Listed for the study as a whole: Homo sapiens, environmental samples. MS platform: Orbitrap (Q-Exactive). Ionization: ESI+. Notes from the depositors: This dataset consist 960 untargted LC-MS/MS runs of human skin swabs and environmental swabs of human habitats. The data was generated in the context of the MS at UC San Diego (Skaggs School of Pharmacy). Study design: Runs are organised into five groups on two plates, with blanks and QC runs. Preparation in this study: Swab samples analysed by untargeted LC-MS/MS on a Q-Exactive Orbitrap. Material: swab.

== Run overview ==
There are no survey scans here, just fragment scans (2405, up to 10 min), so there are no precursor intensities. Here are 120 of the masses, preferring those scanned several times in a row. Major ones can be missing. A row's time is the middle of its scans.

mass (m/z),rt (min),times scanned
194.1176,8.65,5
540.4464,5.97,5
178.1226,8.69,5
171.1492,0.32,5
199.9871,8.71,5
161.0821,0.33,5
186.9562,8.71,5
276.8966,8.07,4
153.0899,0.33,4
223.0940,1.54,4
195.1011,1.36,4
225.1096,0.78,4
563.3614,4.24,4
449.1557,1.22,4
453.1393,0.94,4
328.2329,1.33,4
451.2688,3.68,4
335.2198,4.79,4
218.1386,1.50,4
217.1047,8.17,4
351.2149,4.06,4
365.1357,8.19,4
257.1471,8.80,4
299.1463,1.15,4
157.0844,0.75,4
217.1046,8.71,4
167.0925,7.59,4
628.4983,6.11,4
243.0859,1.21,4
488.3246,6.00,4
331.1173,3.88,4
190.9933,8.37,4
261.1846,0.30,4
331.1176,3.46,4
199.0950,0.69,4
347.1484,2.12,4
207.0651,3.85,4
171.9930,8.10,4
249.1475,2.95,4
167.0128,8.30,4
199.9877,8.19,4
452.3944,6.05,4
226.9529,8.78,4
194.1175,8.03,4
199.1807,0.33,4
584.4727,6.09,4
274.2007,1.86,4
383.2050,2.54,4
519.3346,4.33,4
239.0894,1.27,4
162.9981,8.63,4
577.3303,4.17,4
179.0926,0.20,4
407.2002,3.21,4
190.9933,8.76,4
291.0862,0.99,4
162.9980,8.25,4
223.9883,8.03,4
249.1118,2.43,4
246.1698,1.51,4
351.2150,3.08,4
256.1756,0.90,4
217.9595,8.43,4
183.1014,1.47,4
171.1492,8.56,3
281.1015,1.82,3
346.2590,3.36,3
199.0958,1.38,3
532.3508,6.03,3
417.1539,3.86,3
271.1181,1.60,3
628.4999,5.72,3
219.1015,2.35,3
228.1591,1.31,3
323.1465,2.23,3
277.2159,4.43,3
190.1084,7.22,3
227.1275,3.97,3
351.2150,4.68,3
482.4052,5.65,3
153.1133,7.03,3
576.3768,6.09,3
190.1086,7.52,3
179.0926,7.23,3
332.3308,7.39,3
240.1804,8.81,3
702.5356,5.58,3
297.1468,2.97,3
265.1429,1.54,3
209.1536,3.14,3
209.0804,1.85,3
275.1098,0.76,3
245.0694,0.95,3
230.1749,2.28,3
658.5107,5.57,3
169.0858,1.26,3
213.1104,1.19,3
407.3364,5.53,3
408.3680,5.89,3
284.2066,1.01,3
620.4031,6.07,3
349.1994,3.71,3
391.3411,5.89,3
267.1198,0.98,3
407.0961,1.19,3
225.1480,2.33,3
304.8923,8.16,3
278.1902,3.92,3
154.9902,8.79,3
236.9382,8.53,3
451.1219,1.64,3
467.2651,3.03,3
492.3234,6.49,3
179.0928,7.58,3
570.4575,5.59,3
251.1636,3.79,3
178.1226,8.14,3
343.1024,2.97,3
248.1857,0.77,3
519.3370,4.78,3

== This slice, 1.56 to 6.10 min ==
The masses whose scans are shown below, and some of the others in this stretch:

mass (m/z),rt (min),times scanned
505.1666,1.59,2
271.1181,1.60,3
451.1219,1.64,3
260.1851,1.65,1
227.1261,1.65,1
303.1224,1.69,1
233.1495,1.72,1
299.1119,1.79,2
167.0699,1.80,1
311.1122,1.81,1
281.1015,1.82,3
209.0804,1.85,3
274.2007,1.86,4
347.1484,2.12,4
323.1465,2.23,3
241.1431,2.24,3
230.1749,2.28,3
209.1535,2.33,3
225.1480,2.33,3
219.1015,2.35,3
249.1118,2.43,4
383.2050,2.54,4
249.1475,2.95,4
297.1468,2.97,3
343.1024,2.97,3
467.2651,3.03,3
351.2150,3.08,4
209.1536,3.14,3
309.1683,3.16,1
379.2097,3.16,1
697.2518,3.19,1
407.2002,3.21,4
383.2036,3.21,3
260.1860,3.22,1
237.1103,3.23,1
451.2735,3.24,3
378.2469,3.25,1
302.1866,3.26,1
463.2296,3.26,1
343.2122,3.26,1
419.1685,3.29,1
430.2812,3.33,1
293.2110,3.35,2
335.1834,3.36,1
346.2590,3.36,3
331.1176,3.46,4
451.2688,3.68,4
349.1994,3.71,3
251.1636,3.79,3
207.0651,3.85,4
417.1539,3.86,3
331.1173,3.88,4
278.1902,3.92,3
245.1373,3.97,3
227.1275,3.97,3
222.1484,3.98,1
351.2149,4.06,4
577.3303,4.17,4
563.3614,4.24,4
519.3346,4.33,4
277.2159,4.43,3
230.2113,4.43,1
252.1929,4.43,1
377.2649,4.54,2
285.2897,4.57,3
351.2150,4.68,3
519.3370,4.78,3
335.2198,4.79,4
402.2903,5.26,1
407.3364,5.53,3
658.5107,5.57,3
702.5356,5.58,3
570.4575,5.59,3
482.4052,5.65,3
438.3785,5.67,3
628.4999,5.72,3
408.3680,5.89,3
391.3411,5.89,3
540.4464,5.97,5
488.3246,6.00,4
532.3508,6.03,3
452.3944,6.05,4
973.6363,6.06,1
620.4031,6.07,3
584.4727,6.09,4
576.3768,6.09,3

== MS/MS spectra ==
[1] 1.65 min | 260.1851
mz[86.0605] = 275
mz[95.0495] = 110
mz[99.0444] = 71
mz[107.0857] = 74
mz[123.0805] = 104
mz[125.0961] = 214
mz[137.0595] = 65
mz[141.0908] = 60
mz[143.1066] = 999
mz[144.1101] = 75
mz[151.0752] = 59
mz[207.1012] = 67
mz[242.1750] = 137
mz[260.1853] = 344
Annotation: Composition C13H26NO4+; not identified further.
Peaks:
- 95.0495: C6H7O+
- 99.0444: C5H7O2+
- 107.0857: C8H11+
- 137.0595: C8H9O2+
- 141.0908: C8H13O2+
- 143.1066: C8H15O2+
- 242.1750: C13H24NO3+ (H2O lost)
- 260.1853: precursor

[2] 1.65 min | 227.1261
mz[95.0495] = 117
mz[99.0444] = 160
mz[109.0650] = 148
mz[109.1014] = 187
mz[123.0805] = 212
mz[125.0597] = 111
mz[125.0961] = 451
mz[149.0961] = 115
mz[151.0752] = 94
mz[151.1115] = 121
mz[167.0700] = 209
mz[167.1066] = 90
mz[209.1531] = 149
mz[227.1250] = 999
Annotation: Composition C10H20NaO4+; not identified further. May be an in-source fragment.
Peaks:
- 95.0495: C6H7O+
- 99.0444: C5H7O2+
- 109.0650: C7H9O+
- 109.1014: C8H13+
- 125.0597: C7H9O2+
- 149.0961: C10H13O+
- 151.1115: C10H15O+
- 167.1066: C10H15O2+
- 227.1250: precursor

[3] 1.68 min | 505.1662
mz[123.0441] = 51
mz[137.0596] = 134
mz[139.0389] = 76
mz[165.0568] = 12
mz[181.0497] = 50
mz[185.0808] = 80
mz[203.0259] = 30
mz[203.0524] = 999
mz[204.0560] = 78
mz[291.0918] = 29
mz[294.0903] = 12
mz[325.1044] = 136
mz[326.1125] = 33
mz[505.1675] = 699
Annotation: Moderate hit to Hovetrichoside A, COc1cc(C(CO)C(OC2OC(CO)C(O)C(O)C2O)c2ccc(O)c(OC)c2)ccc1O; C23H30O11 as [M+Na]+. The formula is firmer than the structure. (Stilbenes).
Peaks:
- 137.0596: C8H9O2+
- 203.0524: C6H12NaO6+
- 325.1044: C17H18NaO5+
- 505.1675: precursor

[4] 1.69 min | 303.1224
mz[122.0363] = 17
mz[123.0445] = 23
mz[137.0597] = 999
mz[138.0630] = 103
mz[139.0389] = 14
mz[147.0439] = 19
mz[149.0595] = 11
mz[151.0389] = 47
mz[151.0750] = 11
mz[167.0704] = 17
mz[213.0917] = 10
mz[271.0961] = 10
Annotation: C17H19O5+; most likely C17H18O5 as [M+H]+. No structure assigned.
Peaks:
- 137.0597: C8H9O2+
- 151.0389: C8H7O3+

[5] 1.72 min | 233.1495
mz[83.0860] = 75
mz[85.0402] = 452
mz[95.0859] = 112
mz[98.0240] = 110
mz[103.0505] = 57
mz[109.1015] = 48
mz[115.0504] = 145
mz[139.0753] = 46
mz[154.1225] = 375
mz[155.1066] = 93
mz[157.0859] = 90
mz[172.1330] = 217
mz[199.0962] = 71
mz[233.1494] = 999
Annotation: Composition C10H21N2O4+; not identified further.
Peaks:
- 83.0860: C6H11+
- 85.0402: C3H5N2O+
- 95.0859: C7H11+
- 98.0240: C4H4NO2+
- 103.0505: C3H7N2O2+
- 109.1015: C8H13+
- 115.0504: C4H7N2O2+
- 139.0753: C8H11O2+
- 154.1225: C9H16NO+ (CH5NO3 lost)
- 155.1066: C9H15O2+ (CH6N2O2 lost)
- 157.0859: C8H13O3+ (C2H8N2O lost)
- 172.1330: C9H18NO2+ (CH3NO2 lost)
- 233.1494: precursor

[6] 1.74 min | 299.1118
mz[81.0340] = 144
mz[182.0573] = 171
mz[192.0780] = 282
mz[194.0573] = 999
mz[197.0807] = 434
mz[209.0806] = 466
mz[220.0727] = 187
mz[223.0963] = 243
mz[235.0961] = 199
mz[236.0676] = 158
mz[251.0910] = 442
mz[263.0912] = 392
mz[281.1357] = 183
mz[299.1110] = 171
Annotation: Composition C14H19O7+; not identified further.
Peaks:
- 81.0340: C5H5O+
- 182.0573: C9H10O4+•
- 192.0780: C11H12O3+•
- 194.0573: C10H10O4+•
- 197.0807: C10H13O4+
- 209.0806: C11H13O4+ (C3H6O3 lost)
- 220.0727: C12H12O4+•
- 223.0963: C12H15O4+ (C2H4O3 lost)
- 235.0961: C13H15O4+ (CH2O2 + H2O lost)
- 236.0676: C12H12O5+•
- 251.0910: C13H15O5+ (CH4O2 lost)
- 263.0912: C14H15O5+ (2 H2O lost)
- 299.1110: precursor

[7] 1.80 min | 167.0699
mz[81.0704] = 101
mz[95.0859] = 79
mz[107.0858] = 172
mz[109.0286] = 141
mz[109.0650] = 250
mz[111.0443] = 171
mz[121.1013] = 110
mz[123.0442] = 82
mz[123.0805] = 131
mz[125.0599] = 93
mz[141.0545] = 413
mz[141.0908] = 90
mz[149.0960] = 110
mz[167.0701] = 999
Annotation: Composition C9H11O3+; not identified further. May be an in-source fragment.
Peaks:
- 81.0704: C6H9+ (C3H2O3 lost)
- 95.0859: C7H11+ (C2O3 lost)
- 109.0286: C6H5O2+ (C3H6O lost)
- 109.0650: C7H9O+ (C2H2O2 lost)
- 111.0443: C6H7O2+ (C3H4O lost)
- 123.0442: C7H7O2+ (C2H4O lost)
- 125.0599: C7H9O2+ (C2H2O lost)
- 141.0545: C7H9O3+ (C2H2 lost)
- 167.0701: precursor

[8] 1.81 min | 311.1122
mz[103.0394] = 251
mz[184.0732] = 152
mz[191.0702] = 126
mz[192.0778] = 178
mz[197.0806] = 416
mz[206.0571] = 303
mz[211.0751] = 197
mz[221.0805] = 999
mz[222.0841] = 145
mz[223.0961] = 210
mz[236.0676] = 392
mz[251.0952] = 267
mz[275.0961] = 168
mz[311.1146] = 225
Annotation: Composition C15H19O7+; not identified further.
Peaks:
- 103.0394: C4H7O3+
- 191.0702: C11H11O3+
- 192.0778: C11H12O3+•
- 197.0806: C10H13O4+
- 206.0571: C11H10O4+•
- 211.0751: C14H11O2+
- 221.0805: C12H13O4+ (C3H6O3 lost)
- 223.0961: C12H15O4+ (C3H4O3 lost)
- 236.0676: C12H12O5+•
- 311.1146: precursor

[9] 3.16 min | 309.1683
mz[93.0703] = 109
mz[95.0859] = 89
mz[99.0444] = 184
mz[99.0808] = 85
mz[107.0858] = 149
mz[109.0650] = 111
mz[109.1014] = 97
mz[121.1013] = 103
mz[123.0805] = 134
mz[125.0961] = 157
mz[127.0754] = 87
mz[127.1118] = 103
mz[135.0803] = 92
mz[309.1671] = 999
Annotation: Fragments with one fitting formula: 135.0803 C9H11O+, 127.1118 C8H15O+, 127.0754 C7H11O2+, 121.1013 C9H13+, 109.1014 C8H13+, 109.0650 C7H9O+, 107.0858 C8H11+, 99.0808 C6H11O+, 99.0444 C5H7O2+, 95.0859 C7H11+, 93.0703 C7H9+. Ranked ion formulas (unconfirmed): C17H25O5+, score 0.39.

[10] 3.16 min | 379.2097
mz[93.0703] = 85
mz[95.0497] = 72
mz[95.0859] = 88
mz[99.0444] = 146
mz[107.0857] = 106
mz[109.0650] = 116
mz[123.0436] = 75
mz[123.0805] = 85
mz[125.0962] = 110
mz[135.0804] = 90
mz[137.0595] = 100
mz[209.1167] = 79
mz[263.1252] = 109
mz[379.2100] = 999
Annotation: C21H31O6+; most likely C21H30O6 as [M+H]+. No structure assigned.
Peaks:
- 93.0703: C7H9+
- 95.0497: C6H7O+
- 95.0859: C7H11+
- 99.0444: C5H7O2+
- 107.0857: C8H11+
- 109.0650: C7H9O+
- 123.0436: C7H7O2+
- 135.0804: C9H11O+
- 137.0595: C8H9O2+
- 209.1167: C12H17O3+
- 379.2100: precursor

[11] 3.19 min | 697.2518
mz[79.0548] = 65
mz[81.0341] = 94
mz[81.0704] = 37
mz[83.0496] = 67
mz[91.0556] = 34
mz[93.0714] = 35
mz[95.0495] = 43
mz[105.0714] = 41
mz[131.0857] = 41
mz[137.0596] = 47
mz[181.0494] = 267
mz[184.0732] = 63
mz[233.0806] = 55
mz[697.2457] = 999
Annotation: Fragments with one fitting formula: 131.0857 C10H11+, 95.0495 C6H7O+, 83.0496 C5H7O+, 81.0704 C6H9+, 81.0341 C5H5O+, 79.0548 C6H7+.

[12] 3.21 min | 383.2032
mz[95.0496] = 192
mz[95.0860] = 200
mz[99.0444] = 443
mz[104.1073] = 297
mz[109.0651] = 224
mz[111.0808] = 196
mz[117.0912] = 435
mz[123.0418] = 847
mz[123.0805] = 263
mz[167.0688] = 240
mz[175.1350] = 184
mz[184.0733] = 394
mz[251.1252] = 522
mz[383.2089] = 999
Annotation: Fragments with one fitting formula: 117.0912 C6H13O2+, 111.0808 C7H11O+, 109.0651 C7H9O+, 104.1073 C5H14NO+, 99.0444 C5H7O2+, 95.0860 C7H11+, 95.0496 C6H7O+. Often a marker: 104.1073 (choline); isomers are possible.

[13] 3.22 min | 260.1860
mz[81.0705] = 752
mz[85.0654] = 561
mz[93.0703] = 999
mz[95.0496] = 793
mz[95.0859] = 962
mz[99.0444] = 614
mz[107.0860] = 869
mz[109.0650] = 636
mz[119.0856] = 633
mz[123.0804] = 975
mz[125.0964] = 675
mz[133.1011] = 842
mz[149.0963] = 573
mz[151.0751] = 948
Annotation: Composition C13H26NO4+; not identified further. This scan alone may not settle the call.

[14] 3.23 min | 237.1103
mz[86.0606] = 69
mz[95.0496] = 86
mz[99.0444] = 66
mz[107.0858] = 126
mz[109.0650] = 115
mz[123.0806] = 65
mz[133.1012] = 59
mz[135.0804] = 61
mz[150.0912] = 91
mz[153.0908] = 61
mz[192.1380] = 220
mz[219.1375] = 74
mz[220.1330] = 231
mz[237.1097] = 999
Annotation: Tentative composition C11H18NaO4+. This ion alone may not settle the call.
Peaks:
- 95.0496: C6H7O+
- 99.0444: C5H7O2+
- 107.0858: C8H11+
- 109.0650: C7H9O+
- 133.1012: C10H13+
- 135.0804: C9H11O+
- 153.0908: C9H13O2+ (C2H5NaO2 lost)
- 237.1097: precursor

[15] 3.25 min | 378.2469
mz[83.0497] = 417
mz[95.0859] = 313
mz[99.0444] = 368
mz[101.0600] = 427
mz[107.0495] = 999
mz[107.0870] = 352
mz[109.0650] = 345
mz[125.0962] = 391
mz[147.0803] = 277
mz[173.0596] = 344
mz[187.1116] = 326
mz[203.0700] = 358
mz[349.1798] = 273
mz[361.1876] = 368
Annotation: Tentative composition C18H36NO7+. This ion alone may not settle the call.
Peaks:
- 83.0497: C5H7O+
- 95.0859: C7H11+
- 99.0444: C5H7O2+
- 101.0600: C5H9O2+
- 107.0495: C7H7O+
- 109.0650: C7H9O+
- 147.0803: C10H11O+
- 173.0596: C11H9O2+
- 187.1116: C13H15O+
- 203.0700: C12H11O3+

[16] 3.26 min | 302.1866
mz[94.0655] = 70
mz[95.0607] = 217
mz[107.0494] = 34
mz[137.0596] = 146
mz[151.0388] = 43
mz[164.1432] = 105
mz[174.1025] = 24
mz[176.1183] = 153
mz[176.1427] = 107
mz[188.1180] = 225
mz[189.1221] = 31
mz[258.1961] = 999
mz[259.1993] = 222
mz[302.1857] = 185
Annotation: Neutral losses: CO2 to 258.1961. Ranked ion formulas (unconfirmed): C17H24N3O2+, score 0.80. If right, neutral C17H23N3O2, [M+H]+. Assuming C17H24N3O2+: assigned ions: 258.1961 C16H24N3+, 188.1180 C11H14N3+, 176.1427 C12H18N+, 176.1183 C10H14N3+, 164.1432 C11H18N+, 137.0596 C8H9O2+, 95.0607 C5H7N2+, 94.0655 C6H8N+.

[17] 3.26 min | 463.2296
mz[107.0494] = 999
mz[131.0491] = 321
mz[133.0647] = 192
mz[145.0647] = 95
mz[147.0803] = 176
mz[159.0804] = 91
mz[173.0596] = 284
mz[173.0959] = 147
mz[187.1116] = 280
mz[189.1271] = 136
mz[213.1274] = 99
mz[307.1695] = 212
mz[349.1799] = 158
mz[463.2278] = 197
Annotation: Tentatively OCC1OC(OC(CCCCc2ccc(O)cc2)CCc2ccc(O)cc2)C(O)C(O)C1O or a related isomer (C25H34O8, [M+H]+).
Peaks:
- 107.0494: C7H7O+
- 131.0491: C9H7O+
- 133.0647: C9H9O+
- 145.0647: C10H9O+
- 147.0803: C10H11O+
- 159.0804: C11H11O+
- 173.0596: C11H9O2+
- 173.0959: C12H13O+
- 187.1116: C13H15O+
- 189.1271: C13H17O+
- 213.1274: C15H17O+
- 349.1799: C23H25O3+
- 463.2278: precursor

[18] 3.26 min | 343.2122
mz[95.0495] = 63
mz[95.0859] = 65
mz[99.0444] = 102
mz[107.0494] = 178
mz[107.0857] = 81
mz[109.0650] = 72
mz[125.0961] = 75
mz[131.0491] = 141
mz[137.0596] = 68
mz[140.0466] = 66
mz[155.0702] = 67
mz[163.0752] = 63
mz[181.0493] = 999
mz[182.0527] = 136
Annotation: Tentative composition C18H31O6+. This scan alone may not settle the call.
Peaks:
- 95.0495: C6H7O+
- 95.0859: C7H11+
- 99.0444: C5H7O2+
- 107.0494: C7H7O+
- 107.0857: C8H11+
- 109.0650: C7H9O+
- 131.0491: C9H7O+
- 137.0596: C8H9O2+
- 155.0702: C8H11O3+
- 163.0752: C10H11O2+
- 181.0493: C9H9O4+

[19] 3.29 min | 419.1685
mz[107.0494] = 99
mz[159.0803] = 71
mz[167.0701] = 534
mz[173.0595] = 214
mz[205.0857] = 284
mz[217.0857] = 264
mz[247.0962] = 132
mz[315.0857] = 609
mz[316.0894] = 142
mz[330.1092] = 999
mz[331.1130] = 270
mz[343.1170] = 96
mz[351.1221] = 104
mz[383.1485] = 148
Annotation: Likely syringaresinol, COc1cc(C2OCC3C(c4cc(OC)c(O)c(OC)c4)OCC23)cc(OC)c1O or a close isomer (C22H26O8, [M+H]+).
Peaks:
- 107.0494: C7H7O+
- 159.0803: C11H11O+
- 167.0701: C9H11O3+
- 173.0595: C11H9O2+
- 205.0857: C12H13O3+
- 217.0857: C13H13O3+
- 247.0962: C14H15O4+
- 315.0857: C17H15O6+
- 330.1092: C18H18O6+•
- 343.1170: C19H19O6+ (C3H8O2 lost)
- 351.1221: C21H19O5+
- 383.1485: C22H23O6+ (2 H2O lost)
Ranked candidates for C22H26O8 [M+H]+:
- syringaresinol, COc1cc(C2OCC3C(c4cc(OC)c(O)c(OC)c4)OCC23)cc(OC)c1O (0.33)
- something else (0.67)

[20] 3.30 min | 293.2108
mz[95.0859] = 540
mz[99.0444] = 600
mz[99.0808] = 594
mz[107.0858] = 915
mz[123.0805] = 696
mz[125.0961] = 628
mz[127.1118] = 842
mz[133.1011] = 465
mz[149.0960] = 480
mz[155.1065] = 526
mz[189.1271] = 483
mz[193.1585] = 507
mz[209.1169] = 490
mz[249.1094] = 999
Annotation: Composition C18H29O3+; not identified further.
Peaks:
- 95.0859: C7H11+
- 99.0444: C5H7O2+
- 99.0808: C6H11O+
- 107.0858: C8H11+
- 127.1118: C8H15O+
- 133.1011: C10H13+
- 149.0960: C10H13O+
- 155.1065: C9H15O2+
- 189.1271: C13H17O+
- 193.1585: C13H21O+
- 209.1169: C12H17O3+ (C6H12 lost)

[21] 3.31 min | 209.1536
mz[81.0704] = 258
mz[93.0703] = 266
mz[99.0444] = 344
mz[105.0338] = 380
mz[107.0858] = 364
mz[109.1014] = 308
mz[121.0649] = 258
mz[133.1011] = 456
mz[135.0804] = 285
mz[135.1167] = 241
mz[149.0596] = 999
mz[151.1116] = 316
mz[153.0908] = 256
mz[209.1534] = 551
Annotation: Composition C13H21O2+; not identified further.
Peaks:
- 81.0704: C6H9+
- 93.0703: C7H9+
- 99.0444: C5H7O2+
- 105.0338: C7H5O+
- 107.0858: C8H11+
- 109.1014: C8H13+
- 121.0649: C8H9O+ (C5H12O lost)
- 133.1011: C10H13+ (C3H8O2 lost)
- 135.0804: C9H11O+ (C4H10O lost)
- 135.1167: C10H15+ (C3H6O2 lost)
- 151.1116: C10H15O+ (C3H6O lost)
- 153.0908: C9H13O2+ (C4H8 lost)
- 209.1534: precursor

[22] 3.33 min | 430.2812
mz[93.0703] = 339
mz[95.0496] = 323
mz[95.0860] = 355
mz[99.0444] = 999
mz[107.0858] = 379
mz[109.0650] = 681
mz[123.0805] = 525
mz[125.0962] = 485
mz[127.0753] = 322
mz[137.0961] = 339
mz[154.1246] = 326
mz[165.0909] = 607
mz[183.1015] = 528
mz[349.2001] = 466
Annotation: Tentative composition C22H40NO7+. This scan alone may not settle the call.
Peaks:
- 93.0703: C7H9+
- 95.0496: C6H7O+
- 95.0860: C7H11+
- 99.0444: C5H7O2+
- 107.0858: C8H11+
- 109.0650: C7H9O+
- 127.0753: C7H11O2+
- 137.0961: C9H13O+
- 165.0909: C10H13O2+
- 183.1015: C10H15O3+
- 349.2001: C20H29O5+

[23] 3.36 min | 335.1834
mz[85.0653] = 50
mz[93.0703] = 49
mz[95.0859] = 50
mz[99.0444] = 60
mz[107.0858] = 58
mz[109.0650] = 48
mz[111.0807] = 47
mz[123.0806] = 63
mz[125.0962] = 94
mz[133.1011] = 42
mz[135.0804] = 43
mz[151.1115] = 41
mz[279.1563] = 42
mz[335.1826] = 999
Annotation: Tentative composition C17H28NaO5+. This scan alone may not settle the call.
Peaks:
- 85.0653: C5H9O+
- 93.0703: C7H9+
- 95.0859: C7H11+
- 99.0444: C5H7O2+
- 107.0858: C8H11+
- 109.0650: C7H9O+
- 111.0807: C7H11O+
- 133.1011: C10H13+
- 135.0804: C9H11O+
- 151.1115: C10H15O+
- 279.1563: C14H24NaO4+ (C3H4O lost)
- 335.1826: precursor

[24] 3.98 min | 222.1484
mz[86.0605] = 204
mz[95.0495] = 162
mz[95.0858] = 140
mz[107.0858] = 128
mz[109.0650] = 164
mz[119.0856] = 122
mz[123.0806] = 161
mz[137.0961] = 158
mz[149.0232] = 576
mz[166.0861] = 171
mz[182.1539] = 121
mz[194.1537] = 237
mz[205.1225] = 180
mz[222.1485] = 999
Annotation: Composition C13H20NO2+; not identified further. This scan alone may not settle the call.
Peaks:
- 86.0605: C4H8NO+
- 95.0495: C6H7O+
- 95.0858: C7H11+
- 107.0858: C8H11+
- 109.0650: C7H9O+
- 119.0856: C9H11+
- 137.0961: C9H13O+ (C4H7NO lost)
- 166.0861: C9H12NO2+ (C4H8 lost)
- 194.1537: C12H20NO+ (CO lost)
- 205.1225: C13H17O2+ (NH3 lost)
- 222.1485: precursor

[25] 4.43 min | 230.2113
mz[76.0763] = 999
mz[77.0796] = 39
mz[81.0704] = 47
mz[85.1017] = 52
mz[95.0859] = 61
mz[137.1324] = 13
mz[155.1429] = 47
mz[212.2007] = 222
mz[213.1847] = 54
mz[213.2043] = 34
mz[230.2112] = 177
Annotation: [M+H]+ of C13H27NO2; best candidate, uncertain: N-(2-hydroxypropyl)decanamide, CCCCCCCCCC(=O)NCC(C)O. Likely class: Fatty Acyls.
Peaks:
- 76.0763: C3H10NO+
- 81.0704: C6H9+
- 85.1017: C6H13+
- 95.0859: C7H11+
- 155.1429: C10H19O+ (C3H9NO lost)
- 212.2007: C13H26NO+ (H2O lost)
- 213.1847: C13H25O2+ (NH3 lost)
- 230.2112: precursor
Ranked candidates for C13H27NO2 [M+H]+:
- N-(2-hydroxypropyl)decanamide, CCCCCCCCCC(=O)NCC(C)O (0.52)
- something else (0.48)

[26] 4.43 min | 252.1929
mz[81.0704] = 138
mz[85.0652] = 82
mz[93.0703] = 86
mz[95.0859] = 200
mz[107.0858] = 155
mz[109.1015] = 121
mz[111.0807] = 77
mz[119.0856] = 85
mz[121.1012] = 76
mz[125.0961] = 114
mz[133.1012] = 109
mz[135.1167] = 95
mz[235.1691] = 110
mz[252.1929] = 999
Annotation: Appears at about the same time as scan 25, and together they fit one molecule, C13H27NO2, as [M+H]+ there and [M+Na]+ here. The ion is then C13H27NNaO2+.
Peaks:
- 81.0704: C6H9+
- 85.0652: C5H9O+
- 93.0703: C7H9+
- 95.0859: C7H11+
- 107.0858: C8H11+
- 109.1015: C8H13+
- 111.0807: C7H11O+
- 119.0856: C9H11+
- 121.1012: C9H13+
- 133.1012: C10H13+
- 135.1167: C10H15+
- 252.1929: precursor

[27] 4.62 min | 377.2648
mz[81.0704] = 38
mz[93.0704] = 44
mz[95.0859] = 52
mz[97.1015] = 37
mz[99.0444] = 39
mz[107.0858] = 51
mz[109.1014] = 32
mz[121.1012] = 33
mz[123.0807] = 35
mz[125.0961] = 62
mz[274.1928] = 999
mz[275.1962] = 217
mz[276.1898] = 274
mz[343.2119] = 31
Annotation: Fragments with one fitting formula: 107.0858 C8H11+, 95.0859 C7H11+.

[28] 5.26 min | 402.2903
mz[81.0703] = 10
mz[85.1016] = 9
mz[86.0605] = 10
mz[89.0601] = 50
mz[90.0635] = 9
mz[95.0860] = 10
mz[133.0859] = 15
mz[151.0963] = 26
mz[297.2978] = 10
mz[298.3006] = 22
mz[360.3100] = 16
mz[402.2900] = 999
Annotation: Fragments with one fitting formula: 133.0859 C6H13O3+, 95.0860 C7H11+, 89.0601 C4H9O2+, 86.0605 C4H8NO+, 85.1016 C6H13+, 81.0703 C6H9+. Often a marker: 133.0859 (polyethylene glycol unit), 89.0601 (polyethylene glycol unit); isomers are possible.

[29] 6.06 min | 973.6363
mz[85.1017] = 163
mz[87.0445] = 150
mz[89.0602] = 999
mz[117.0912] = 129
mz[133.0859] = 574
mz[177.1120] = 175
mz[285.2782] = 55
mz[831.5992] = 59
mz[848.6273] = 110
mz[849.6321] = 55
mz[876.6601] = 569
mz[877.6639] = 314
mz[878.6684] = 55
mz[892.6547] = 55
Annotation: Fragments with one fitting formula: 133.0859 C6H13O3+, 117.0912 C6H13O2+, 89.0602 C4H9O2+, 87.0445 C4H7O2+, 85.1017 C6H13+. Often a marker: 133.0859 (polyethylene glycol unit), 89.0602 (polyethylene glycol unit); isomers are possible.

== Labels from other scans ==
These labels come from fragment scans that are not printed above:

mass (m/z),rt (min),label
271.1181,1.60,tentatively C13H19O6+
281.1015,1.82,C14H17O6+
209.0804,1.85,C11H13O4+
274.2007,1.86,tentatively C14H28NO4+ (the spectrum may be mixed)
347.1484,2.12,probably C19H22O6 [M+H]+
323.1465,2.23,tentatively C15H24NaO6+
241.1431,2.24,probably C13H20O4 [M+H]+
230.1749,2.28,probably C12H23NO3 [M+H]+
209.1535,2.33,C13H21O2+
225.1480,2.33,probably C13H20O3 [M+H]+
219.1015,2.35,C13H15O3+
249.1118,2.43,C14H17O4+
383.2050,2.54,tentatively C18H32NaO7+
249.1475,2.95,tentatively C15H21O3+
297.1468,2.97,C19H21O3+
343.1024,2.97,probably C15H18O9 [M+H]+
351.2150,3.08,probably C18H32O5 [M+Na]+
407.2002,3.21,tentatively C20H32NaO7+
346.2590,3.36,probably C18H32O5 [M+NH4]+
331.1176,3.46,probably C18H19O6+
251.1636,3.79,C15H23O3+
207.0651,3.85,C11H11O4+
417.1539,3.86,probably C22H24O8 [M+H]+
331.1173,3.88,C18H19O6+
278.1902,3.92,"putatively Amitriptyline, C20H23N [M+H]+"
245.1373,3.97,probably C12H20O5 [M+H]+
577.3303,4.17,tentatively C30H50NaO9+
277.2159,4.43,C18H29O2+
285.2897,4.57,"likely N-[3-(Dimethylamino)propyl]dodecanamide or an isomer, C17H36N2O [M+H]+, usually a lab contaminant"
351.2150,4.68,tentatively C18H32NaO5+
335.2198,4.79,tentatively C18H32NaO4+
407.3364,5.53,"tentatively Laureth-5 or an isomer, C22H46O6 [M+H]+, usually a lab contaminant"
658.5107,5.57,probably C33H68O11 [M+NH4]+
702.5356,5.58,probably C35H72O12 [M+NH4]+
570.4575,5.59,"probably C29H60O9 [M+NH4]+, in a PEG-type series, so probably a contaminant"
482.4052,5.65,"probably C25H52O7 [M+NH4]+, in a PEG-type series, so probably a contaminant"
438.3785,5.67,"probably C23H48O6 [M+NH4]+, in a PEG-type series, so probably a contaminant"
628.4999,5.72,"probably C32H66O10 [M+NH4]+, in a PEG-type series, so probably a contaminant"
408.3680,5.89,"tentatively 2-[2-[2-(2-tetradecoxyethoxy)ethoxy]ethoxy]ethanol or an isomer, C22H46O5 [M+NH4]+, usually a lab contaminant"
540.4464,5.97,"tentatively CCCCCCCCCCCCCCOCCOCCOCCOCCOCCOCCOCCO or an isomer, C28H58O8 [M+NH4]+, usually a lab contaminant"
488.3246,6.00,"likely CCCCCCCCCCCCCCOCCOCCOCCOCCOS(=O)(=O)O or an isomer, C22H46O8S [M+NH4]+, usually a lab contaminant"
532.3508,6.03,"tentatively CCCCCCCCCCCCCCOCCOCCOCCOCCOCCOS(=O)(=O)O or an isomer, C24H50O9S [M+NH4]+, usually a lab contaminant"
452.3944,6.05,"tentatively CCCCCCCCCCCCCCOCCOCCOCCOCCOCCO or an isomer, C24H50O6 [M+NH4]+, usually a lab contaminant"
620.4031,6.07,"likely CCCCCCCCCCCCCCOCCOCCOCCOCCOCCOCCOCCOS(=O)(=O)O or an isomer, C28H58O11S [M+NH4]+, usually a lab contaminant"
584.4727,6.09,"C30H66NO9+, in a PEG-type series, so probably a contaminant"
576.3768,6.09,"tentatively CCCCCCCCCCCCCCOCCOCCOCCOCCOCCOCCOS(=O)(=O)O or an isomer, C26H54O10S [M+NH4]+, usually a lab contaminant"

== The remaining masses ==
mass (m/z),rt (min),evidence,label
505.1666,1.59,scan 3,"tentatively Hovetrichoside A or an isomer, C23H30O11 [M+Na]+"
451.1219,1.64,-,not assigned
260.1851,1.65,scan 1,C13H26NO4+
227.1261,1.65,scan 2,probably C10H20NaO4+
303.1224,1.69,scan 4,probably C17H18O5 [M+H]+
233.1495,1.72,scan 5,C10H21N2O4+
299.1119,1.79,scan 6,C14H19O7+
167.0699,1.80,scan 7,C9H11O3+
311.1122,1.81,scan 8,C15H19O7+
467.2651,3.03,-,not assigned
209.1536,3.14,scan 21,C13H21O2+
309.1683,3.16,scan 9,not assigned
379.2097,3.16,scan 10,probably C21H30O6 [M+H]+
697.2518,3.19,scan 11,not assigned
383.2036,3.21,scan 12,not assigned
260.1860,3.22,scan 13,probably C13H26NO4+
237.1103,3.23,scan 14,tentatively C11H18NaO4+
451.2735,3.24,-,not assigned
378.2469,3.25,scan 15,tentatively C18H36NO7+
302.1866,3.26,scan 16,not assigned
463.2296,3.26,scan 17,"tentatively OCC1OC(OC(CCCCc2ccc(O)cc2)CCc2ccc(O)cc2)C(O)C(O)C1O or an isomer, C25H34O8 [M+H]+"
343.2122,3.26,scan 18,tentatively C18H31O6+
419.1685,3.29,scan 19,"likely syringaresinol or an isomer, C22H26O8 [M+H]+"
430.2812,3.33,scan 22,tentatively C22H40NO7+
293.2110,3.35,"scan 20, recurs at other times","C18H29O3+ (perhaps background, or a peak's tail)"
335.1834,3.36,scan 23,tentatively C17H28NaO5+
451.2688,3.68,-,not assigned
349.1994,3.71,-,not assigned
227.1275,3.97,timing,probably [M+H-H2O]+ of the molecule that gives 245.1373 (C12H20O5)
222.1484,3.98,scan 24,probably C13H20NO2+
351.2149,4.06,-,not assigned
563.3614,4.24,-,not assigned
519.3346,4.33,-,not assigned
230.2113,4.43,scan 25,"tentatively N-(2-hydroxypropyl)decanamide, C13H27NO2 [M+H]+"
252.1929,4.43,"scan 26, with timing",probably [M+Na]+ of the molecule that gives 230.2113 (tentatively N-(2-hydroxypropyl)decanamide)
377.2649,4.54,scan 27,not assigned
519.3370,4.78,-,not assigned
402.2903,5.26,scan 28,not assigned
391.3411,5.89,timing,"probably [M+H]+ of the molecule that gives 408.3680 (C22H46O5), usually a lab contaminant"
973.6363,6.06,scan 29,not assigned

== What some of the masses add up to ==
- At 3.97 min, 2 masses probably come from one molecule, C12H20O5: 245.1373 [M+H]+ and 227.1275 [M+H-H2O]+.
- At 4.43 min, 2 masses probably come from one molecule, tentatively N-(2-hydroxypropyl)decanamide (C13H27NO2): 230.2113 [M+H]+ and 252.1929 [M+Na]+.
- At 5.89 min, 2 masses probably come from one molecule, tentatively 2-[2-[2-(2-tetradecoxyethoxy)ethoxy]ethoxy]ethanol or an isomer (C22H46O5), usually a lab contaminant: 408.3680 [M+NH4]+ and 391.3411 [M+H]+.